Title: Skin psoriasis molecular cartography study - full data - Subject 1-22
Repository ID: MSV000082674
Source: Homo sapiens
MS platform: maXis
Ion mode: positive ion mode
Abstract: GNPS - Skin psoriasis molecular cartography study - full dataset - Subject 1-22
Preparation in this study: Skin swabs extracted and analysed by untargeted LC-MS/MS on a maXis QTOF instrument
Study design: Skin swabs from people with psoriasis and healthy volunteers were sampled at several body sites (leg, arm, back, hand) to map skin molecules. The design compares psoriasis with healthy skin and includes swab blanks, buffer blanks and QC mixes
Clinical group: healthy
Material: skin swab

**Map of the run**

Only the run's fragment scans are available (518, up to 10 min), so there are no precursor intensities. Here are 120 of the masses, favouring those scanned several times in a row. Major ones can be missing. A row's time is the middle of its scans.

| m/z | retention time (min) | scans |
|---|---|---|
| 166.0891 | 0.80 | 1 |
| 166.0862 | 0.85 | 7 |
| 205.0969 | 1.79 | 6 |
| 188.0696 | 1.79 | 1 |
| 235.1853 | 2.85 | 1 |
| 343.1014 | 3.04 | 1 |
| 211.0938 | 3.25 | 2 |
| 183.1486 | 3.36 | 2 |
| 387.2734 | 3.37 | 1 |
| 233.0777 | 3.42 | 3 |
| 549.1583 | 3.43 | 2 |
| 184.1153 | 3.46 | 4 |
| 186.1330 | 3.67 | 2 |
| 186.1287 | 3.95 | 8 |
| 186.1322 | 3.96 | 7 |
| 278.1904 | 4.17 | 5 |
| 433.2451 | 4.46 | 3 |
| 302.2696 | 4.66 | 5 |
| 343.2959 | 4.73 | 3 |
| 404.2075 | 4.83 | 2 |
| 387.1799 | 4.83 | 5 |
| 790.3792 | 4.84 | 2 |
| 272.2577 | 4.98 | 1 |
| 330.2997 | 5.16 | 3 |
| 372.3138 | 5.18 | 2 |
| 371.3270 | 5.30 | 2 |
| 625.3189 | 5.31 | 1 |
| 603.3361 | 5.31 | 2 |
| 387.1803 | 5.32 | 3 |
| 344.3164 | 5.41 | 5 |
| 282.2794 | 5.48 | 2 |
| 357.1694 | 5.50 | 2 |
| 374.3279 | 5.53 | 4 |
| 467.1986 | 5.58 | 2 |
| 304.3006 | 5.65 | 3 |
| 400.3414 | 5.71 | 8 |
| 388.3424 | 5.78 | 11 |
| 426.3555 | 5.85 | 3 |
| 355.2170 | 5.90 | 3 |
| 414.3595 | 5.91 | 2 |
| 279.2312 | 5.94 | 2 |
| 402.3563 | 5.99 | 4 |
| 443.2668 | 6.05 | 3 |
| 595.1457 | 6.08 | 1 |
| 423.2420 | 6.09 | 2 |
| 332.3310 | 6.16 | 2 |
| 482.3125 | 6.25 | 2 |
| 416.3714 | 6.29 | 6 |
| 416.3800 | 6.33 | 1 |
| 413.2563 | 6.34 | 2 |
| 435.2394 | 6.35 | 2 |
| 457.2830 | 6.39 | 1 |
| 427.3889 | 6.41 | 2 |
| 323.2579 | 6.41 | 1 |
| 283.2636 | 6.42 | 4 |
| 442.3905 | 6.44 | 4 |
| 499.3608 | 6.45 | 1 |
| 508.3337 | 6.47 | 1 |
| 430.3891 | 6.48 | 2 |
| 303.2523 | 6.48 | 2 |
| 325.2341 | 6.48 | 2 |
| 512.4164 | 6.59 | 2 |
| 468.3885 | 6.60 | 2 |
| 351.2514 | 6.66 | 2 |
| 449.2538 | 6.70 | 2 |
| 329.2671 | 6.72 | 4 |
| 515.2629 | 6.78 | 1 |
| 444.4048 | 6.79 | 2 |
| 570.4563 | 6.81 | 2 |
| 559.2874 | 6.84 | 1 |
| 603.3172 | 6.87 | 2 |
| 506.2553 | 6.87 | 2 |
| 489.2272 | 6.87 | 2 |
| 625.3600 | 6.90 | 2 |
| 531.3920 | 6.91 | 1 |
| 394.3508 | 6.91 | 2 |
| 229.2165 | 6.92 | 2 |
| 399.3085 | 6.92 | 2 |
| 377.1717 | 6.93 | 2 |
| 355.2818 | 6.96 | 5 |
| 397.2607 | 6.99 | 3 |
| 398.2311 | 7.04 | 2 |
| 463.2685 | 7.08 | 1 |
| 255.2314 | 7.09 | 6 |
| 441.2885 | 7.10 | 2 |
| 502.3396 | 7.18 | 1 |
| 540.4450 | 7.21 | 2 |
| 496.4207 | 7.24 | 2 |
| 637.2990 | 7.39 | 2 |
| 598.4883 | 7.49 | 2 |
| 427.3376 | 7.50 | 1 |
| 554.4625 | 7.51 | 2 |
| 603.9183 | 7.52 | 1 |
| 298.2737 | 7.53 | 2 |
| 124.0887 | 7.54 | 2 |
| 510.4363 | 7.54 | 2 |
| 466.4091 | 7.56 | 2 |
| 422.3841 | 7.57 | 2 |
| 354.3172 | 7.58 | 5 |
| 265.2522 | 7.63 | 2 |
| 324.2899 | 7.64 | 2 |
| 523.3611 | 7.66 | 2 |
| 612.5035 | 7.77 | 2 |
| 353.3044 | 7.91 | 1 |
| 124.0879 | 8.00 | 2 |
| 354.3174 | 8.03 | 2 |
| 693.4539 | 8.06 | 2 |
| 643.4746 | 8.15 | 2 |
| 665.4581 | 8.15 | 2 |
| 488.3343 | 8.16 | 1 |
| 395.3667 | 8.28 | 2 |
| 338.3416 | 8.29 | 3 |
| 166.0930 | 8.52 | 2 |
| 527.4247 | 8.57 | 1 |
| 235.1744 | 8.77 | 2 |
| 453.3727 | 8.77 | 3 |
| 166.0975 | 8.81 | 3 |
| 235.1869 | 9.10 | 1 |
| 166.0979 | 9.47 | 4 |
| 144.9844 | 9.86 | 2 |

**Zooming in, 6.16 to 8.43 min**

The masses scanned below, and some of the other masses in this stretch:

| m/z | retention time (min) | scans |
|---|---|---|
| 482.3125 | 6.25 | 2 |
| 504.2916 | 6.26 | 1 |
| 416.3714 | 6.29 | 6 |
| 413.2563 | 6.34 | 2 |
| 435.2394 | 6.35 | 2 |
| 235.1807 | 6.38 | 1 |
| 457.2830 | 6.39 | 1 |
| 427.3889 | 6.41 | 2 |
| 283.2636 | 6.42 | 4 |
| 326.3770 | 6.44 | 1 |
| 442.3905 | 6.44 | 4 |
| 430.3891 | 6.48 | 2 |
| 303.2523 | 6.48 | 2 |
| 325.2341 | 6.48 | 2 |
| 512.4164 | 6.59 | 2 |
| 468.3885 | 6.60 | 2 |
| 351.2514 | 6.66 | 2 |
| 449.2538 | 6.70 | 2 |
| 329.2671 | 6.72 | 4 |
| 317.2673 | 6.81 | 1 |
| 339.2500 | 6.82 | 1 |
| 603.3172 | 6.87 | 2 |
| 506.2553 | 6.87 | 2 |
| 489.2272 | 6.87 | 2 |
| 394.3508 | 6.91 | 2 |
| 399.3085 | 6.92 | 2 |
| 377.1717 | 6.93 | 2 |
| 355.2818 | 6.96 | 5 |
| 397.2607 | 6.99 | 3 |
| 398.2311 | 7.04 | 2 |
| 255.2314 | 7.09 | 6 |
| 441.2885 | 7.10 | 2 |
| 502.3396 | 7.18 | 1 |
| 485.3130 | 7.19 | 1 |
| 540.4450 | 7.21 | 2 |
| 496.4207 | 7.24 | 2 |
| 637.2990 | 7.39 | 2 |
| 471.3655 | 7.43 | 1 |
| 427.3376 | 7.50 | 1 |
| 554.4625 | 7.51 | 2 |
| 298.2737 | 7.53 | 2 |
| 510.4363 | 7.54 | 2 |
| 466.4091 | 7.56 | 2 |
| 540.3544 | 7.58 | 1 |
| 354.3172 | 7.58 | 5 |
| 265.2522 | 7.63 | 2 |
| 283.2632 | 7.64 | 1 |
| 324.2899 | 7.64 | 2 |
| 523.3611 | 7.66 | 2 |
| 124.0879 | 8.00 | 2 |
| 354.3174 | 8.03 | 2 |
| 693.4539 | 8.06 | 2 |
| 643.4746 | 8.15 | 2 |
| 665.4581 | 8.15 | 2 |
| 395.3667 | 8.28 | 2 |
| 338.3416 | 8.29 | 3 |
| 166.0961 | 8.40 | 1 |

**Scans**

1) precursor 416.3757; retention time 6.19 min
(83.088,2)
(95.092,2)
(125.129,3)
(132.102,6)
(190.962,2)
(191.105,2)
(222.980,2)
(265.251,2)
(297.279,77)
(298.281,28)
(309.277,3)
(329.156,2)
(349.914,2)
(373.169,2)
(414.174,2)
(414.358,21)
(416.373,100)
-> Tentative composition C24H50NO4+. This scan alone may not settle the call.
Peak formulas, by exact mass: m/z 416.373 C24H50NO4+ (precursor) | m/z 297.279 C19H37O2+ | m/z 132.102 C6H14NO2+

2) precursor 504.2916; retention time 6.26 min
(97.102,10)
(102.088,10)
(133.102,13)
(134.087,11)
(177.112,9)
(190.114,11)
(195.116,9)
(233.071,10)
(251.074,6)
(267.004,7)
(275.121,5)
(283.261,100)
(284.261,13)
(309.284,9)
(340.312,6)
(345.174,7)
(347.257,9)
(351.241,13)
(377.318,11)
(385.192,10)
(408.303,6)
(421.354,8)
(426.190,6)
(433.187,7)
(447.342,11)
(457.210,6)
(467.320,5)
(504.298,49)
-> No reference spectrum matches. No formula scored well. By mass alone: 133.102 C10H13+, 97.102 C7H13+.

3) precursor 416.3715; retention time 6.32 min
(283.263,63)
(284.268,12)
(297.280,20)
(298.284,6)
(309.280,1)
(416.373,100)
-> Tentative composition C24H50NO4+.
Peak formulas, by exact mass: m/z 416.373 C24H50NO4+ (precursor) | m/z 297.280 C19H37O2+ | m/z 283.263 C18H35O2+

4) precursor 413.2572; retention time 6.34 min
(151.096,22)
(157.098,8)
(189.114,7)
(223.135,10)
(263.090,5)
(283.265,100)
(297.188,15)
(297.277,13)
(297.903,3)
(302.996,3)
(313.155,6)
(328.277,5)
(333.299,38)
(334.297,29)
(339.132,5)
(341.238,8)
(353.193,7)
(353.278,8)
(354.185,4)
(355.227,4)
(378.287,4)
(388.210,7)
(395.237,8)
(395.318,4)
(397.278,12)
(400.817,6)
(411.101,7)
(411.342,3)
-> The ion is C19H41O7S+. This scan alone may not settle the call.

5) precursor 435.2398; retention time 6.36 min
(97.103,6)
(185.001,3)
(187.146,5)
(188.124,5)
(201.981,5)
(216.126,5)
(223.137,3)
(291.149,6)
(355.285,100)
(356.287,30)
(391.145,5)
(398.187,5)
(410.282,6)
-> The ion is C19H40NaO7S+. This ion alone may not settle the call.

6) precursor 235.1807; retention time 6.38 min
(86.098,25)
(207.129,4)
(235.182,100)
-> The ion is C14H23N2O+. This scan alone may not settle the call.

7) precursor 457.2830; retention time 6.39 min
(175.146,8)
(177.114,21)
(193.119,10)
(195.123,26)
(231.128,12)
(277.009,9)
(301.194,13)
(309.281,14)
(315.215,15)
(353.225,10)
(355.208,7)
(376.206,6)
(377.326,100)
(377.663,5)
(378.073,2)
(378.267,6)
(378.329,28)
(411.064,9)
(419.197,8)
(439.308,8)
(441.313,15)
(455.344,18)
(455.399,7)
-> Tentative composition C21H45O8S+. This scan alone may not settle the call.

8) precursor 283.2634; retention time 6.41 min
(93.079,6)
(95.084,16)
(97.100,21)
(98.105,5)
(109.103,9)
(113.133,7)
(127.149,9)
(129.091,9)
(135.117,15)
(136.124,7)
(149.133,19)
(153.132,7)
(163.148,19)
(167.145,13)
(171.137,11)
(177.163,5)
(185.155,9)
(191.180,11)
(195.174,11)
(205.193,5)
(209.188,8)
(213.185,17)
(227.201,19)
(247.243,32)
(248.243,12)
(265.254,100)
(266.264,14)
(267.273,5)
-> C18H35O2+; most likely C18H34O2 as [M+H]+. No structure assigned. Class: Fatty Acyls.
Peak formulas, by exact mass: m/z 265.254 C18H33O+ (H2O lost) | m/z 247.243 C18H31+ (2 H2O lost) | m/z 227.201 C14H27O2+ (C4H8 lost) | m/z 213.185 C13H25O2+ (C5H10 lost) | m/z 205.193 C15H25+ | m/z 195.174 C13H23O+ (C5H12O lost) | m/z 171.137 C10H19O2+ | m/z 149.133 C11H17+ | m/z 135.117 C10H15+ | m/z 129.091 C7H13O2+ | m/z 127.149 C9H19+ | m/z 113.133 C8H17+ | m/z 97.100 C7H13+ | m/z 95.084 C7H11+

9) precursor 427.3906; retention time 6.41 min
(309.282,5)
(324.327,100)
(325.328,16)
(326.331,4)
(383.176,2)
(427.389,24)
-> Tentatively carboxymethyl-dimethyl-[3-(octadecanoylamino)propyl]azanium, CCCCCCCCCCCCCCCCCC(=O)NCCC[N+](C)(C)CC(=O)[O-] or a related isomer (C25H50N2O3, [M+H]+).
Peak formulas, by exact mass: m/z 427.389 C25H51N2O3+ (precursor) | m/z 324.327 C21H42NO+

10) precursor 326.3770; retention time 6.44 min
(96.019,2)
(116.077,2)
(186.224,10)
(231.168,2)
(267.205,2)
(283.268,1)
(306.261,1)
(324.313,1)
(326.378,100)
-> Tentative composition C22H48N+.

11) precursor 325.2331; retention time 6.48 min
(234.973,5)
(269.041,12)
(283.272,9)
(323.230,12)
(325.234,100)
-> Tentative composition C17H34NaO4+. This scan alone may not settle the call.

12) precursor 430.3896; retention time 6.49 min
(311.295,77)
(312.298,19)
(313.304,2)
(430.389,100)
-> Tentatively bis(2-hydroxyethyl)-methyl-(2-octadecanoyloxyethyl)azanium, CCCCCCCCCCCCCCCCCC(=O)OCC[N+](C)(CCO)CCO or a related isomer (C25H52NO4, [M]+).
Peak formulas, by exact mass: m/z 430.389 C25H52NO4+ (precursor) | m/z 311.295 C20H39O2+

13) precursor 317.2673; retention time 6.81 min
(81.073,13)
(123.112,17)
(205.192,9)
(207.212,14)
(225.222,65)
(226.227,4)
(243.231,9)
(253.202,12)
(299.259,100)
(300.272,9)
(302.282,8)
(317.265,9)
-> Likely the lipid MG 15:0 (C18H36O4, [M+H]+).
Peak formulas, by exact mass: m/z 317.265 C18H37O4+ (precursor) | m/z 299.259 C18H35O3+ (H2O lost) | m/z 243.231 C15H31O2+ (C3H6O2 lost) | m/z 225.222 C15H29O+ (C3H8O3 lost) | m/z 207.212 C15H27+

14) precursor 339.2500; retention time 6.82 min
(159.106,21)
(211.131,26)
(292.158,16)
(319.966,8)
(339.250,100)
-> Appears at about the same time as scan 13, and the two masses fit one molecule, C18H36O4, as [M+H]+ there and [M+Na]+ here. The ion is then C18H36NaO4+.

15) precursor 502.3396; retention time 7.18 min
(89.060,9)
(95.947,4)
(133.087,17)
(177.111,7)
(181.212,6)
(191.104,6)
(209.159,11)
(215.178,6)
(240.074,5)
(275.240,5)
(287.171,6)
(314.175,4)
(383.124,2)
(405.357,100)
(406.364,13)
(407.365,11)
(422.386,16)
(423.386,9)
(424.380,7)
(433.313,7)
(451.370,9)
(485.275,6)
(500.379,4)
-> Tentatively CCCCCCCCCCCCCCCOCCOCCOCCOCCOS(=O)(=O)O or a related isomer (C23H48O8S, [M+NH4]+). Class: Organic sulfuric acids and derivatives.
Peak formulas, by exact mass: m/z 433.313 C23H45O7+ | m/z 405.357 C23H49O5+ (H3NO3S lost) | m/z 275.240 C16H35OS+ | m/z 215.178 C16H23+ | m/z 177.111 C8H17O4+ | m/z 133.087 C6H13O3+ | m/z 89.060 C4H9O2+

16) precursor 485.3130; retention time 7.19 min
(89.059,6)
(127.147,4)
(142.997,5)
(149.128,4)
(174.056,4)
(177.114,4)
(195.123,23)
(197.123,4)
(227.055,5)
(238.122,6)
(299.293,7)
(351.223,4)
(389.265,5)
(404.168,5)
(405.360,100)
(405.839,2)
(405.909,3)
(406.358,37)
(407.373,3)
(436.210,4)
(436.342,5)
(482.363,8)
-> Elutes with scan 15, and the two masses fit one molecule, C23H48O8S, as [M+NH4]+ there and [M+H]+ here. So this ion is probably C23H49O8S+.
Peak formulas, by exact mass: m/z 405.360 C23H49O5+ (SO3 lost) | m/z 299.293 C19H39O2+ | m/z 195.123 C8H19O5+ | m/z 142.997 C5H3O5+ | m/z 127.147 C9H19+ | m/z 89.059 C4H9O2+
Structure candidates for C23H48O8S [M+H]+, most likely first: 52% CCCCCCCCCCCCCCCOCCOCCOCCOCCOS(=O)(=O)O | 48% other

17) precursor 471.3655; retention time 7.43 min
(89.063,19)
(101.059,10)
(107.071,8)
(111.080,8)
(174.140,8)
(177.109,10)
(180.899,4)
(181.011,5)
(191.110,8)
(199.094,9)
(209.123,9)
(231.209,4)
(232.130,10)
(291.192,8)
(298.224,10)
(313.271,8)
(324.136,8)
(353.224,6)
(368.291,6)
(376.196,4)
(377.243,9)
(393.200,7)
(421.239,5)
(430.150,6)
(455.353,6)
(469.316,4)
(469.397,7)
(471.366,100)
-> Tentative composition C27H51O6+. This scan alone may not settle the call.

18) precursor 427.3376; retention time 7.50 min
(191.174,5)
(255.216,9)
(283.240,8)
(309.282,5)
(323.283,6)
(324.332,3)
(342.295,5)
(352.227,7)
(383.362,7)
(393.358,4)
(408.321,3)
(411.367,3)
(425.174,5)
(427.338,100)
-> Tentative composition C23H48NaO5+. This ion alone may not settle the call.

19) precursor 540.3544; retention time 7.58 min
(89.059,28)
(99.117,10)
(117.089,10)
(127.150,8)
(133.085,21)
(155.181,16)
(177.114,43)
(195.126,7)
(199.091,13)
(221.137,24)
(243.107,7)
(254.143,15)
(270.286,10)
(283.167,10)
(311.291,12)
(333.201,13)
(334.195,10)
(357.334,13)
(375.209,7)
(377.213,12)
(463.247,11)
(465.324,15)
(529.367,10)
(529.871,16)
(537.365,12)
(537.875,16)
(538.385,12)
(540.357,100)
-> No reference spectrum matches. No formula scored well. Losses from the precursor: C2H5NO2 to 465.324. By mass alone: 99.117 C7H15+, 89.059 C4H9O2+.

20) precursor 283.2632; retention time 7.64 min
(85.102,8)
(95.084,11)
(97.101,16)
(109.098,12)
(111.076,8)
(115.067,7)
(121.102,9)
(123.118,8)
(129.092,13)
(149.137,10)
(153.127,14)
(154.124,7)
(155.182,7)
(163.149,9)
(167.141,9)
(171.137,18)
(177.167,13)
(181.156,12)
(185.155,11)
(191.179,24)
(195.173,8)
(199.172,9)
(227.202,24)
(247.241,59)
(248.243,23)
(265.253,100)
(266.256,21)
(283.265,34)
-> The ion is C18H35O2+.
Peak formulas, by exact mass: m/z 283.265 C18H35O2+ (precursor) | m/z 265.253 C18H33O+ (H2O lost) | m/z 247.241 C18H31+ (2 H2O lost) | m/z 227.202 C14H27O2+ (C4H8 lost) | m/z 195.173 C13H23O+ (C5H12O lost) | m/z 185.155 C11H21O2+ (C7H14 lost) | m/z 171.137 C10H19O2+ | m/z 153.127 C10H17O+ | m/z 129.092 C7H13O2+ | m/z 123.118 C9H15+ | m/z 121.102 C9H13+ | m/z 97.101 C7H13+ | m/z 95.084 C7H11+ | m/z 85.102 C6H13+

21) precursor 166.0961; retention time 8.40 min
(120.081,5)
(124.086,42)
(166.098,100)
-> C8H12N3O+; most likely C8H11N3O as [M+H]+. No structure assigned.
Peak formulas, by exact mass: m/z 166.098 C8H12N3O+ (precursor) | m/z 124.086 C6H10N3+ (C2H2O lost)

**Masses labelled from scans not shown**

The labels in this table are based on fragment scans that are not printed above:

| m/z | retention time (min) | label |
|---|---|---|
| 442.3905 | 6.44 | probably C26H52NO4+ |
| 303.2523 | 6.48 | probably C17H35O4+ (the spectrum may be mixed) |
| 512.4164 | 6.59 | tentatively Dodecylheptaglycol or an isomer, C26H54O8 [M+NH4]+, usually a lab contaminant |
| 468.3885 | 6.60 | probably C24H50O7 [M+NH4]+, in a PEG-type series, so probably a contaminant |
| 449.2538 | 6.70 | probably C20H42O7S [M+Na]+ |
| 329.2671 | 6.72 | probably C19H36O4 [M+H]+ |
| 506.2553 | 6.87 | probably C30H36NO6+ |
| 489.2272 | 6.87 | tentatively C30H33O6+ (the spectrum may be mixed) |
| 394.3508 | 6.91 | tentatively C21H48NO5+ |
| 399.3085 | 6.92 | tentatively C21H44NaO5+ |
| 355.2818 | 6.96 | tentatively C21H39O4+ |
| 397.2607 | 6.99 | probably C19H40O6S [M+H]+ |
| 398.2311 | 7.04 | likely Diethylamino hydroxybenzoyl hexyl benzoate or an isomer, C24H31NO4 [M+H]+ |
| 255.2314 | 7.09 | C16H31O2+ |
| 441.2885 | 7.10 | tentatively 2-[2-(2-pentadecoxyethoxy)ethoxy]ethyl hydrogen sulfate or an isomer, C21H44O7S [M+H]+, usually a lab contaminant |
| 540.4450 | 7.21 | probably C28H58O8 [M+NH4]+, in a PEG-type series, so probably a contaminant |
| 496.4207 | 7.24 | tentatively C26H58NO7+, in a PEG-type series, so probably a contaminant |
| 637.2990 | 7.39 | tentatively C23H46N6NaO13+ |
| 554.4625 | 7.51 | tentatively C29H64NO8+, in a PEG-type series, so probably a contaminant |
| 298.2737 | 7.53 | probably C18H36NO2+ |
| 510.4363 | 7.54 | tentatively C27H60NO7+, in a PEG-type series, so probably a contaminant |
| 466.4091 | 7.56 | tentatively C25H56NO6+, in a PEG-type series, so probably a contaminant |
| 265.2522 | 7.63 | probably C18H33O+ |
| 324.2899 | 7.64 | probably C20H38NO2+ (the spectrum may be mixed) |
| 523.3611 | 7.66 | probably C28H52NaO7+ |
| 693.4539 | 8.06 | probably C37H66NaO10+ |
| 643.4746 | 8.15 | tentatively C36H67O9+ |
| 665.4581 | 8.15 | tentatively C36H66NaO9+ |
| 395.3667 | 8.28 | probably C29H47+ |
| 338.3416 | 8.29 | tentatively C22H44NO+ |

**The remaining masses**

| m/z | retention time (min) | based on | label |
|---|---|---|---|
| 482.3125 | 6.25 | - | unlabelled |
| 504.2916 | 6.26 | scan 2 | unlabelled |
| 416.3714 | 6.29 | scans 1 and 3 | tentatively C24H50NO4+ |
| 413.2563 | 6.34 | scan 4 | probably C19H41O7S+ |
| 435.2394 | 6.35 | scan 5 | probably C19H40NaO7S+ |
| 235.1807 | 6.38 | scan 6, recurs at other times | probably C14H23N2O+ (perhaps background, or a peak's tail) |
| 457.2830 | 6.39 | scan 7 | tentatively C21H45O8S+ |
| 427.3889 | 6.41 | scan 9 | tentatively carboxymethyl-dimethyl-[3-(octadecanoylamino)propyl]azanium or an isomer, C25H50N2O3 [M+H]+, usually a lab contaminant |
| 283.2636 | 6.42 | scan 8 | probably C18H34O2 [M+H]+ |
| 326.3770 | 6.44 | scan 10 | tentatively C22H48N+ |
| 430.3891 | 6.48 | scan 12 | tentatively bis(2-hydroxyethyl)-methyl-(2-octadecanoyloxyethyl)azanium or an isomer, C25H52NO4 [M]+, usually a lab contaminant |
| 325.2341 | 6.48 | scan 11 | tentatively C17H34NaO4+ |
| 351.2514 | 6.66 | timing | probably [M+Na]+ of the molecule that gives 329.2671 (C19H36O4) |
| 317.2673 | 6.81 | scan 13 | likely MG 15:0, C18H36O4 [M+H]+ |
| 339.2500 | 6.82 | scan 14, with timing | probably [M+Na]+ of the molecule that gives 317.2673 (likely MG 15:0) |
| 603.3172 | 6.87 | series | probably an ethoxylated polymer, in a series 44.026 Da apart in neutral mass |
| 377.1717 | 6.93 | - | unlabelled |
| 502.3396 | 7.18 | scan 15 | tentatively CCCCCCCCCCCCCCCOCCOCCOCCOCCOS(=O)(=O)O or an isomer, C23H48O8S [M+NH4]+, usually a lab contaminant |
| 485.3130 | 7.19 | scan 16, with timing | probably [M+H]+ of the molecule that gives 502.3396 (tentatively CCCCCCCCCCCCCCCOCCOCCOCCOCCOS(=O)(=O)O or an isomer), usually a lab contaminant |
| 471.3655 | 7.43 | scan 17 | tentatively C27H51O6+ |
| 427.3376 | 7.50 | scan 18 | tentatively C23H48NaO5+ |
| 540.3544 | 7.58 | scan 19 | unlabelled |
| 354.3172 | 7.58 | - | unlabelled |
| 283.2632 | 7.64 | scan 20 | C18H35O2+ |
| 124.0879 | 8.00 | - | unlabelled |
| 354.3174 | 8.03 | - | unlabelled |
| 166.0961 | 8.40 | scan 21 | probably C8H11N3O [M+H]+ |

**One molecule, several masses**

- At 6.72 min, 2 masses probably come from one molecule, C19H36O4: 329.2671 [M+H]+ and 351.2514 [M+Na]+.
- At 6.81 min, 2 masses probably come from one molecule, likely MG 15:0 (C18H36O4): 317.2673 [M+H]+ and 339.2500 [M+Na]+.
- At 7.18 min, 2 masses probably come from one molecule, tentatively CCCCCCCCCCCCCCCOCCOCCOCCOCCOS(=O)(=O)O or an isomer (C23H48O8S), usually a lab contaminant: 502.3396 [M+NH4]+ and 485.3130 [M+H]+.